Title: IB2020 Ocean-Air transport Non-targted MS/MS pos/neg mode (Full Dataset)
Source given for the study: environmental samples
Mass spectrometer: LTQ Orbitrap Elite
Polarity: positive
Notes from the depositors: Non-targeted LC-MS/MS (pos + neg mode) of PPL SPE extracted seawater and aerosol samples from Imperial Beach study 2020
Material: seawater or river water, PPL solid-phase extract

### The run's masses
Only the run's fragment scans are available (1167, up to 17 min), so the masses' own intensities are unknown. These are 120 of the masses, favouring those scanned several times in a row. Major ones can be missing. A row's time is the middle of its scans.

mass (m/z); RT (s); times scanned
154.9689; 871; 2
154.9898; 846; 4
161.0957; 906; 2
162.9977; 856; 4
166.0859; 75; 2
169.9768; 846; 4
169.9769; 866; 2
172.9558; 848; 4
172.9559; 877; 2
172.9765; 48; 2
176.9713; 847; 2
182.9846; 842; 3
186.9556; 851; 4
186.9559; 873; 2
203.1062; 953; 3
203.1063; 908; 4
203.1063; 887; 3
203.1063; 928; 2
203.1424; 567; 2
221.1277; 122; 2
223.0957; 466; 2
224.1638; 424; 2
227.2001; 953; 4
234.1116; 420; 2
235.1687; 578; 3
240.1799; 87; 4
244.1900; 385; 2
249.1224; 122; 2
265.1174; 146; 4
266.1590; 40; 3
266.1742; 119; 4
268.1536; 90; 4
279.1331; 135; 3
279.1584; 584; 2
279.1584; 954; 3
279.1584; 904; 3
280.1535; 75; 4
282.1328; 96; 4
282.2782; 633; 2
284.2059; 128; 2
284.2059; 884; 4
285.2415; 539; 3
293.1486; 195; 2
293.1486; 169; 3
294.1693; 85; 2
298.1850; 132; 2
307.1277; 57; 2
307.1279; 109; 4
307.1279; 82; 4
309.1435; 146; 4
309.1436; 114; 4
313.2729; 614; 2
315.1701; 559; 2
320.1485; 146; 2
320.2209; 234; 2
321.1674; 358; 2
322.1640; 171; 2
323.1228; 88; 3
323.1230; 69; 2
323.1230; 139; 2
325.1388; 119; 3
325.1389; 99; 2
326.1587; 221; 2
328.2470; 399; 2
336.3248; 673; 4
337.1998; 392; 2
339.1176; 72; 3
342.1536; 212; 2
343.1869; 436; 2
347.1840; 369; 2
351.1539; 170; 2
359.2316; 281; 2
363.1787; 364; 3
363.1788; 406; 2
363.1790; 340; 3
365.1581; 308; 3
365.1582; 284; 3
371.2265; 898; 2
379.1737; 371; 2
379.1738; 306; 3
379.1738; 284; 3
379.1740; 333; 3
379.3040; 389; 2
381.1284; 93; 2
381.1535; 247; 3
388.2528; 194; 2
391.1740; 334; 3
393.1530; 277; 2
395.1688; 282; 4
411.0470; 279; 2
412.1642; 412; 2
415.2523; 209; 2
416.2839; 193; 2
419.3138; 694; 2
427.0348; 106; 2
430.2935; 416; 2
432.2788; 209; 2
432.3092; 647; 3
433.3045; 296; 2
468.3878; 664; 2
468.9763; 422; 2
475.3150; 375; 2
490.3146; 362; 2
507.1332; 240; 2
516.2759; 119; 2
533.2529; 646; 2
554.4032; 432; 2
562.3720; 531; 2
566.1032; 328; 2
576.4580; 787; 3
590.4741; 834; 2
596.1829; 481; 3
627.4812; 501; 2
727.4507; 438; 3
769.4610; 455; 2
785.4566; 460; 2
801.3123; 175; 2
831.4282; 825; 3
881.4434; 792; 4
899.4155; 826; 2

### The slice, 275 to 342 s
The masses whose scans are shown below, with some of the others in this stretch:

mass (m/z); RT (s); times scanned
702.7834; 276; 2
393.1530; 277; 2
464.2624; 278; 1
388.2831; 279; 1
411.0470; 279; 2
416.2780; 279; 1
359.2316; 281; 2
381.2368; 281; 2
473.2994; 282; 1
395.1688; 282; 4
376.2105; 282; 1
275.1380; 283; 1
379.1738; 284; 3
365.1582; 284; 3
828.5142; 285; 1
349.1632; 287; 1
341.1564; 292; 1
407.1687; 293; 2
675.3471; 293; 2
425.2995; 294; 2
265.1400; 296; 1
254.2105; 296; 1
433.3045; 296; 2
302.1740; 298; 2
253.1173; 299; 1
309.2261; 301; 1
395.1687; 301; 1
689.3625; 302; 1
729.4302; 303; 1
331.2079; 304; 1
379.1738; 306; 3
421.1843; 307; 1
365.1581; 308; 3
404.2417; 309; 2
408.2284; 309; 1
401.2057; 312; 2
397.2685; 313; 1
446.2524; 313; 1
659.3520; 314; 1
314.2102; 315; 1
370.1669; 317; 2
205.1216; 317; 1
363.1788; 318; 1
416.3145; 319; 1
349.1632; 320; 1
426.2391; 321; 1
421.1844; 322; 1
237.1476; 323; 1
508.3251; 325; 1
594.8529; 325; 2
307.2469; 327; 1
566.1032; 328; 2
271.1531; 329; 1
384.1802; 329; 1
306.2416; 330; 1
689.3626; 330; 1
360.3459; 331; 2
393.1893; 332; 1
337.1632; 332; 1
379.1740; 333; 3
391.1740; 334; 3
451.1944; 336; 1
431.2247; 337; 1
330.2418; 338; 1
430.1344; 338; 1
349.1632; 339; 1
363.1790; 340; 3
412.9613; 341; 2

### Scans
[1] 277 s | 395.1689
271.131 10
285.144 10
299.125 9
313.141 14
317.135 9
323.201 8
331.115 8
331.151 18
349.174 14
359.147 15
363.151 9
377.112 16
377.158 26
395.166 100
C20H27O8+; most likely C20H26O8 as [M+H]+. No structure assigned.
Assigned peaks: m/z 271.131 C17H19O3+; m/z 299.125 C18H19O4+; m/z 313.141 C19H21O4+; m/z 317.135 C18H21O5+ (C2H6O3 lost); m/z 331.115 C18H19O6+; m/z 331.151 C19H23O5+ (CH2O2 + H2O lost); m/z 359.147 C20H23O6+ (2 H2O lost); m/z 377.158 C20H25O7+ (H2O lost); m/z 395.166 C20H27O8+ (precursor)

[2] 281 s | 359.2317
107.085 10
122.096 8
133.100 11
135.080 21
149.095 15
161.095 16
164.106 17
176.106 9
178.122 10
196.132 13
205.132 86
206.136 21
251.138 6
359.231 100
The ion is C21H31N2O3+.
Assigned peaks: m/z 107.085 C8H11+; m/z 122.096 C8H12N+; m/z 133.100 C10H13+; m/z 135.080 C9H11O+; m/z 149.095 C10H13O+; m/z 161.095 C11H13O+; m/z 164.106 C10H14NO+; m/z 176.106 C11H14NO+; m/z 178.122 C11H16NO+; m/z 196.132 C11H18NO2+; m/z 205.132 C12H17N2O+; m/z 251.138 C13H19N2O3+; m/z 359.231 C21H31N2O3+ (precursor)

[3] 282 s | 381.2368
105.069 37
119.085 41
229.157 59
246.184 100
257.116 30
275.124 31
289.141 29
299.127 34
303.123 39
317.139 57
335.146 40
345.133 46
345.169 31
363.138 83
By mass alone: 119.085 C9H11+, 105.069 C8H9+.

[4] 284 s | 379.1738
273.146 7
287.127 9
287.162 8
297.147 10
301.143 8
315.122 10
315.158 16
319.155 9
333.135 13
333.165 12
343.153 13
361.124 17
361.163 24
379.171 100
C20H27O7+; most likely C20H26O7 as [M+H]+. No structure assigned.

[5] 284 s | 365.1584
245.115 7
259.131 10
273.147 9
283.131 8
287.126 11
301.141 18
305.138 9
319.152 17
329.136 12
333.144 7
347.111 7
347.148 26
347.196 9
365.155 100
C19H25O7+; most likely C19H24O7 as [M+H]+. No structure assigned.
Assigned peaks: m/z 245.115 C15H17O3+; m/z 259.131 C16H19O3+; m/z 273.147 C17H21O3+ (C2H4O4 lost); m/z 283.131 C18H19O3+; m/z 287.126 C17H19O4+ (C2H6O3 lost); m/z 301.141 C18H21O4+ (CH2O2 + H2O lost); m/z 319.152 C18H23O5+ (CH2O2 lost); m/z 329.136 C19H21O5+ (2 H2O lost); m/z 365.155 C19H25O7+ (precursor)

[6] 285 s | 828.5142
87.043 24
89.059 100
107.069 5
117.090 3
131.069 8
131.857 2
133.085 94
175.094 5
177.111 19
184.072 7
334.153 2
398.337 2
[M+NH4]+ of C36H74O19; best candidate, uncertain: OCCOCCOCCOCCOCCOCCOCCOCCOCCOCCOCCOCCOCCOCCOCCOCCOCCOCCO. Likely class: Organooxygen compounds.
Possible structures for C36H74O19 [M+NH4]+ (probability): OCCOCCOCCOCCOCCOCCOCCOCCOCCOCCOCCOCCOCCOCCOCCOCCOCCOCCO: 0.70; something else: 0.30
Assigned peaks: m/z 87.043 C4H7O2+; m/z 89.059 C4H9O2+; m/z 107.069 C4H11O3+; m/z 131.069 C6H11O3+; m/z 133.085 C6H13O3+; m/z 175.094 C8H15O4+; m/z 177.111 C8H17O4+

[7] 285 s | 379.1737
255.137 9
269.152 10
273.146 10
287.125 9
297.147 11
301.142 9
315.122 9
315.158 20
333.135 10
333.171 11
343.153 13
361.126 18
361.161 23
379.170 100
Precursor loses H2O to 361.161.

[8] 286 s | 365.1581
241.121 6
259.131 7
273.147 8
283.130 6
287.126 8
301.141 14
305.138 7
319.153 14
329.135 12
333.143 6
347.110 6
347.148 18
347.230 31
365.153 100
C19H25O7+; most likely C19H24O7 as [M+H]+. No structure assigned.
Assigned peaks: m/z 241.121 C16H17O2+; m/z 259.131 C16H19O3+; m/z 273.147 C17H21O3+ (C2H4O4 lost); m/z 283.130 C18H19O3+; m/z 287.126 C17H19O4+ (C2H6O3 lost); m/z 301.141 C18H21O4+ (CH2O2 + H2O lost); m/z 319.153 C18H23O5+ (CH2O2 lost); m/z 329.135 C19H21O5+ (2 H2O lost); m/z 365.153 C19H25O7+ (precursor)

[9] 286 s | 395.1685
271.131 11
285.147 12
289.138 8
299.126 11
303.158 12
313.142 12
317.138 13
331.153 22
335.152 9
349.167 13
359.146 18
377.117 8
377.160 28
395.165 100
C20H27O8+; most likely C20H26O8 as [M+H]+. No structure assigned.
Assigned peaks: m/z 271.131 C17H19O3+; m/z 285.147 C18H21O3+; m/z 299.126 C18H19O4+; m/z 303.158 C18H23O4+ (C2H4O4 lost); m/z 359.146 C20H23O6+ (2 H2O lost); m/z 395.165 C20H27O8+ (precursor)

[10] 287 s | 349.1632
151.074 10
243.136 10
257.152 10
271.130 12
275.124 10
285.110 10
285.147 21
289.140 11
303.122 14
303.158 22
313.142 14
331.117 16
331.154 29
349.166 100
Precursor loses 2 H2O to 313.142, CH2O2 to 303.158, C2H4O2 to 289.140, CH2O2 + H2O to 285.147. By mass alone: 151.074 C9H11O2+.

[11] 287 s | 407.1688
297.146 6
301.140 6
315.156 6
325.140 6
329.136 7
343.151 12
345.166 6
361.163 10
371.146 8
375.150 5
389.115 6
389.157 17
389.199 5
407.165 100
C21H27O8+; most likely C21H26O8 as [M+H]+. No structure assigned.
Assigned peaks: m/z 297.146 C19H21O3+; m/z 315.156 C19H23O4+ (C2H4O4 lost); m/z 329.136 C19H21O5+ (C2H6O3 lost); m/z 343.151 C20H23O5+ (CH2O2 + H2O lost); m/z 345.166 C20H25O5+ (CH2O3 lost); m/z 361.163 C20H25O6+ (CH2O2 lost); m/z 371.146 C21H23O6+ (2 H2O lost); m/z 389.157 C21H25O7+ (H2O lost); m/z 407.165 C21H27O8+ (precursor)

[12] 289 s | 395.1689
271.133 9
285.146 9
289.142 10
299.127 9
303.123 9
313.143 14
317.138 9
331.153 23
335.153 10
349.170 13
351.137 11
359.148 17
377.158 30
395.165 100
C20H27O8+; most likely C20H26O8 as [M+H]+. No structure assigned.

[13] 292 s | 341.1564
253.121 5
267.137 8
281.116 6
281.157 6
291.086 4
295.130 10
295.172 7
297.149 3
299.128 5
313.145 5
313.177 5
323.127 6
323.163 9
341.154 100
Ion formula probably C15H26NaO7+. This ion alone may not settle the call.

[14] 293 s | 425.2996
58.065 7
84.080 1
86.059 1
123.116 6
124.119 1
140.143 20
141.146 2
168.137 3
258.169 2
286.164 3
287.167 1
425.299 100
C23H41N2O5+; most likely C23H40N2O5 as [M+H]+. No structure assigned.
Possible structures for C23H40N2O5 [M+H]+ (probability): CC1(C)CC(OC(=O)C(CC=O)C(=O)OC2CC(C)(C)NC(C)(C)C2)CC(C)(C)N1: 0.12; CC(=O)C(C(=O)OC1CC(C)(C)NC(C)(C)C1)C(=O)OC1CC(C)(C)NC(C)(C)C1: 0.11; CC1(C)CC(OC(=O)CCC(=O)OC2CC(C)(C)N(C=O)C(C)(C)C2)CC(C)(C)N1 (in silico): 0.11; something else: 0.66
Assigned peaks: m/z 58.065 C3H8N+; m/z 84.080 C5H10N+; m/z 123.116 C9H15+; m/z 140.143 C9H18N+; m/z 168.137 C10H18NO+; m/z 258.169 C13H24NO4+; m/z 286.164 C14H24NO5+; m/z 425.299 C23H41N2O5+ (precursor)

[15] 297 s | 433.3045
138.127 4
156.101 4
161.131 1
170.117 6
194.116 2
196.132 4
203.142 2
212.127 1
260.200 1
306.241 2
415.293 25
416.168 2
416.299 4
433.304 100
The ion is C25H41N2O4+.
Assigned peaks: m/z 138.127 C9H16N+; m/z 156.101 C8H14NO2+; m/z 161.131 C12H17+; m/z 170.117 C9H16NO2+; m/z 194.116 C11H16NO2+; m/z 196.132 C11H18NO2+; m/z 203.142 C14H19O+; m/z 212.127 C11H18NO3+; m/z 260.200 C17H26NO+; m/z 306.241 C19H32NO2+; m/z 415.293 C25H39N2O3+ (H2O lost); m/z 433.304 C25H41N2O4+ (precursor)

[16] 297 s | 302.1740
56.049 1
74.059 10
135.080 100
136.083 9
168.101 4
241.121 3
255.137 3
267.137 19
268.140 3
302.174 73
[M+H]+ of C18H23NO3; best candidate, uncertain: 4-[2-[4-(3-amino-2-hydroxypropoxy)phenyl]propan-2-yl]phenol, CC(C)(c1ccc(O)cc1)c1ccc(OCC(O)CN)cc1. Likely class: Benzene and substituted derivatives.
Possible structures (probability): 4-[2-[4-(3-amino-2-hydroxypropoxy)phenyl]propan-2-yl]phenol, CC(C)(c1ccc(O)cc1)c1ccc(OCC(O)CN)cc1 as [M+H]+: 0.60; 4-[2-[4-(oxiran-2-ylmethoxy)phenyl]propan-2-yl]phenol, CC(C)(c1ccc(O)cc1)c1ccc(OCC2CO2)cc1 as [M+NH4]+: 0.03; something else: 0.37
Assigned peaks: m/z 74.059 C3H8NO+; m/z 135.080 C9H11O+; m/z 267.137 C18H19O2+ (H2O + NH3 lost); m/z 302.174 C18H24NO3+ (precursor)

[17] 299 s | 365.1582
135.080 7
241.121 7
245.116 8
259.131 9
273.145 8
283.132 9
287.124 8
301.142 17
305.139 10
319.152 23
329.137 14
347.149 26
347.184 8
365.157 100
C19H25O7+; most likely C19H24O7 as [M+H]+. No structure assigned.
Assigned peaks: m/z 135.080 C9H11O+; m/z 241.121 C16H17O2+; m/z 245.116 C15H17O3+; m/z 259.131 C16H19O3+; m/z 283.132 C18H19O3+; m/z 301.142 C18H21O4+ (CH2O2 + H2O lost); m/z 319.152 C18H23O5+ (CH2O2 lost); m/z 365.157 C19H25O7+ (precursor)

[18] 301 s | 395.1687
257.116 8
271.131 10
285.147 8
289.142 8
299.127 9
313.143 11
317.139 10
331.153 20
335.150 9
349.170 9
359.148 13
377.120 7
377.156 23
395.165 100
C20H27O8+; most likely C20H26O8 as [M+H]+. No structure assigned.

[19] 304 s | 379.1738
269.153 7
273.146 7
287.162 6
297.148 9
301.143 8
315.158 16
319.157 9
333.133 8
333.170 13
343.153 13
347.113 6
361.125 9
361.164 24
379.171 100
The ion is C20H27O7+. This scan alone may not settle the call.

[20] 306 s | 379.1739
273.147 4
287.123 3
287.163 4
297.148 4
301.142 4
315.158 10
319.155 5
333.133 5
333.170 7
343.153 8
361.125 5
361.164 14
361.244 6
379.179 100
Unassigned.

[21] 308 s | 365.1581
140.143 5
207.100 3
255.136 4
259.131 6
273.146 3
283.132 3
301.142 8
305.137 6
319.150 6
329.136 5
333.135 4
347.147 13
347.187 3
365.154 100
Precursor loses H2O to 347.147, 2 H2O to 329.136, C2H4O2 to 305.137, CH2O2 + H2O to 301.142. By mass alone: 140.143 C9H18N+.

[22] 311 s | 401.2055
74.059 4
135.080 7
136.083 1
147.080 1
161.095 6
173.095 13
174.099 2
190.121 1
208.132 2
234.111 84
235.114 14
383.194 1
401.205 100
C22H29N2O5+; most likely C22H28N2O5 as [M+H]+. No structure assigned.
Possible structures for C22H28N2O5 [M+H]+ (probability): CC(Cc1ccc(OCC2CNC(=O)O2)cc1)NCC(O)COc1ccccc1 (in silico): 0.20; something else: 0.80
Assigned peaks: m/z 74.059 C3H8NO+; m/z 135.080 C9H11O+; m/z 161.095 C11H13O+; m/z 173.095 C12H13O+; m/z 234.111 C13H16NO3+; m/z 401.205 C22H29N2O5+ (precursor)

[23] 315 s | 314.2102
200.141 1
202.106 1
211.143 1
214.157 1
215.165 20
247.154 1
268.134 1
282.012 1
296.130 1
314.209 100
Ion formula probably C20H28NO2+.
Assigned peaks: m/z 200.141 C14H18N+; m/z 215.165 C15H21N+•; m/z 314.209 C20H28NO2+ (precursor)

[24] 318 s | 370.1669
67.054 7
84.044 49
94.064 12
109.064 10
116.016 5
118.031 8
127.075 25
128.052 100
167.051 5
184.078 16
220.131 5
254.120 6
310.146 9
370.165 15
C18H28NO5S+; most likely C18H27NO5S as [M+H]+. No structure assigned.
Assigned peaks: m/z 67.054 C5H7+; m/z 84.044 C4H6NO+; m/z 94.064 C6H8N+; m/z 109.064 C7H9O+; m/z 116.016 C4H6NOS+; m/z 118.031 C4H8NOS+; m/z 127.075 C7H11O2+; m/z 128.052 C6H10NS+; m/z 167.051 C9H11OS+; m/z 184.078 C9H14NOS+; m/z 220.131 C13H18NO2+; m/z 254.120 C13H20NO2S+; m/z 370.165 C18H28NO5S+ (precursor)

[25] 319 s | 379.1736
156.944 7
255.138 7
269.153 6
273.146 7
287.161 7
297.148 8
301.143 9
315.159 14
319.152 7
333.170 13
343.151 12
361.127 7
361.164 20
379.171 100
C20H27O7+; most likely C20H26O7 as [M+H]+. No structure assigned.

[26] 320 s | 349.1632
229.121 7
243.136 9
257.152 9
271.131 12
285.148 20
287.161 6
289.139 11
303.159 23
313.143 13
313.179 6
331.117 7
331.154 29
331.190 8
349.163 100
Ion formula probably C19H25O6+. Possibly formed in the source.

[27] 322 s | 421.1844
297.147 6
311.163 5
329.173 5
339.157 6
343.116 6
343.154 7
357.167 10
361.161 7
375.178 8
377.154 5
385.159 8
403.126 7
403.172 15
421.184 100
C22H29O8+; most likely C22H28O8 as [M+H]+. No structure assigned.
Assigned peaks: m/z 297.147 C19H21O3+; m/z 311.163 C20H23O3+; m/z 329.173 C20H25O4+ (C2H4O4 lost); m/z 339.157 C21H23O4+; m/z 343.116 C19H19O6+; m/z 357.167 C21H25O5+ (CH2O2 + H2O lost); m/z 361.161 C20H25O6+ (C2H4O2 lost); m/z 375.178 C21H27O6+ (CH2O2 lost); m/z 403.172 C22H27O7+ (H2O lost); m/z 421.184 C22H29O8+ (precursor)

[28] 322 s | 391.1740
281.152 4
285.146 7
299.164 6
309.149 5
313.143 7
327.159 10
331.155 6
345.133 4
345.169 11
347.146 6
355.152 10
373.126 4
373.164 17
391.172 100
The ion is C21H27O7+. This scan alone may not settle the call.

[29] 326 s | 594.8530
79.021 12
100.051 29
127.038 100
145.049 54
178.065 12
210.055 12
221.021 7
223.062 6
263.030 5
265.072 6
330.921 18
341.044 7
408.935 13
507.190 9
By mass alone: 145.049 C6H9O4+, 127.038 C6H7O3+.

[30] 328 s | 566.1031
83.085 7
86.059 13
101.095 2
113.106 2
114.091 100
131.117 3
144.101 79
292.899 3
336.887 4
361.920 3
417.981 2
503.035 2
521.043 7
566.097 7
By mass alone: 144.101 C7H14NO2+, 114.091 C6H12NO+, 86.059 C4H8NO+, 83.085 C6H11+.

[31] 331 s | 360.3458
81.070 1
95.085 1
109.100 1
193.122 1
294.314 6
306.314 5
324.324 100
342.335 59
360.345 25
C21H46NO3+; most likely C21H45NO3 as [M+H]+. No structure assigned.
Assigned peaks: m/z 294.314 C20H40N+; m/z 306.314 C21H40N+ (3 H2O lost); m/z 324.324 C21H42NO+ (2 H2O lost); m/z 342.335 C21H44NO2+ (H2O lost); m/z 360.345 C21H46NO3+ (precursor)

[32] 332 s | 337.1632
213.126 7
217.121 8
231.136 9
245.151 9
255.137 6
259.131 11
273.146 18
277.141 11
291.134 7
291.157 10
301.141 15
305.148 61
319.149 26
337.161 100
Ion formula probably C18H25O6+.

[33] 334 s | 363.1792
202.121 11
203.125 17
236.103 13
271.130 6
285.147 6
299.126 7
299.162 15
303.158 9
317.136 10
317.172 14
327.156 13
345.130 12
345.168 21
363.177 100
C20H27O6+; most likely C20H26O6 as [M+H]+. No structure assigned.
Assigned peaks: m/z 236.103 C13H16O4+•; m/z 285.147 C18H21O3+ (C2H6O3 lost); m/z 299.126 C18H19O4+; m/z 299.162 C19H23O3+ (CH2O2 + H2O lost); m/z 303.158 C18H23O4+ (C2H4O2 lost); m/z 317.136 C18H21O5+ (C2H6O lost); m/z 317.172 C19H25O4+ (CH2O2 lost); m/z 327.156 C20H23O4+ (2 H2O lost); m/z 345.168 C20H25O5+ (H2O lost); m/z 363.177 C20H27O6+ (precursor)

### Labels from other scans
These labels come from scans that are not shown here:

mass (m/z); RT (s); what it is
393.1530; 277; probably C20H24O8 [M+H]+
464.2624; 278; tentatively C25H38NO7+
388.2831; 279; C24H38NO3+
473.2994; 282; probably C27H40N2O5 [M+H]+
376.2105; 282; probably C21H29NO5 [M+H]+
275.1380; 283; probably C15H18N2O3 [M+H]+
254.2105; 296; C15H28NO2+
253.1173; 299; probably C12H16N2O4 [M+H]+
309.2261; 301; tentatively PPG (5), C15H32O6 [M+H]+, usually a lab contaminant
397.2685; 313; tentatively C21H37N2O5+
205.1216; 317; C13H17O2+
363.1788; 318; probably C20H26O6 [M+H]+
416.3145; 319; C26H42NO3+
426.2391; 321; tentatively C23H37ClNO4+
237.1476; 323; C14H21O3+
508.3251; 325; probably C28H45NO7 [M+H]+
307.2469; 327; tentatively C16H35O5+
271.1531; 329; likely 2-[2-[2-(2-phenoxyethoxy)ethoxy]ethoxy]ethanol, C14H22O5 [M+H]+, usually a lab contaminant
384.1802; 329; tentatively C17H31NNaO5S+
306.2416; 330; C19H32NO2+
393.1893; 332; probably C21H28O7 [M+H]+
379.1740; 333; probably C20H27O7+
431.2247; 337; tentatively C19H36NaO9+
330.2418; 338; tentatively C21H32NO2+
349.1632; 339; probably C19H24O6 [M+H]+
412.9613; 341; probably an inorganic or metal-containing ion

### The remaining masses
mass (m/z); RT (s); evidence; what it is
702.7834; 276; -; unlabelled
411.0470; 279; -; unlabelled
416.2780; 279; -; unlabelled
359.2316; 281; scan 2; C21H31N2O3+
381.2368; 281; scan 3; unlabelled
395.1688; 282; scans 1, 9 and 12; probably C20H26O8 [M+H]+
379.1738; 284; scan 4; probably C20H26O7 [M+H]+
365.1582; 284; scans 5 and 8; probably C19H24O7 [M+H]+
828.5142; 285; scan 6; tentatively OCCOCCOCCOCCOCCOCCOCCOCCOCCOCCOCCOCCOCCOCCOCCOCCOCCOCCO, C36H74O19 [M+NH4]+, usually a lab contaminant
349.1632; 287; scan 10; unlabelled
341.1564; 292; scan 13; tentatively C15H26NaO7+
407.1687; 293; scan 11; probably C21H26O8 [M+H]+
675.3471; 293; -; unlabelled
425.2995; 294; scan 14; probably C23H40N2O5 [M+H]+
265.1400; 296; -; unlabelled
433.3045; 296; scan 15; C25H41N2O4+
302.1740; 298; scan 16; tentatively 4-[2-[4-(3-amino-2-hydroxypropoxy)phenyl]propan-2-yl]phenol, C18H23NO3 [M+H]+, usually a lab contaminant
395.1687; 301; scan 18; probably C20H26O8 [M+H]+
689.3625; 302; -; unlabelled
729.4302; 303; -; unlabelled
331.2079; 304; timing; probably [M+Na]+ of the molecule that gives 309.2261 (tentatively PPG (5)), usually a lab contaminant
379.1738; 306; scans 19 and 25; probably C20H26O7 [M+H]+
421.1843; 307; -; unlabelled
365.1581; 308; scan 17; probably C19H24O7 [M+H]+
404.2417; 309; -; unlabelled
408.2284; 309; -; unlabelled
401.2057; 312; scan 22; probably C22H28N2O5 [M+H]+
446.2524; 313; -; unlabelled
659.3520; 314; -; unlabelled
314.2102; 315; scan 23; tentatively C20H28NO2+
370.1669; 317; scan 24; probably C18H27NO5S [M+H]+
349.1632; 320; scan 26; tentatively C19H25O6+
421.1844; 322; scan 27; probably C22H28O8 [M+H]+
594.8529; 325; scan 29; unlabelled
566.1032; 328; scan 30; unlabelled
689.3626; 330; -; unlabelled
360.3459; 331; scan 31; probably C21H45NO3 [M+H]+
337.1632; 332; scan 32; tentatively C18H25O6+
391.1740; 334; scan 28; probably C21H27O7+
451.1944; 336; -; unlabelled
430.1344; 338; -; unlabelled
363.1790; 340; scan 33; probably C20H26O6 [M+H]+

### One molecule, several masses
- At 301 s, 2 masses probably come from one molecule, tentatively PPG (5) (C15H32O6), usually a lab contaminant: 309.2261 [M+H]+ and 331.2079 [M+Na]+.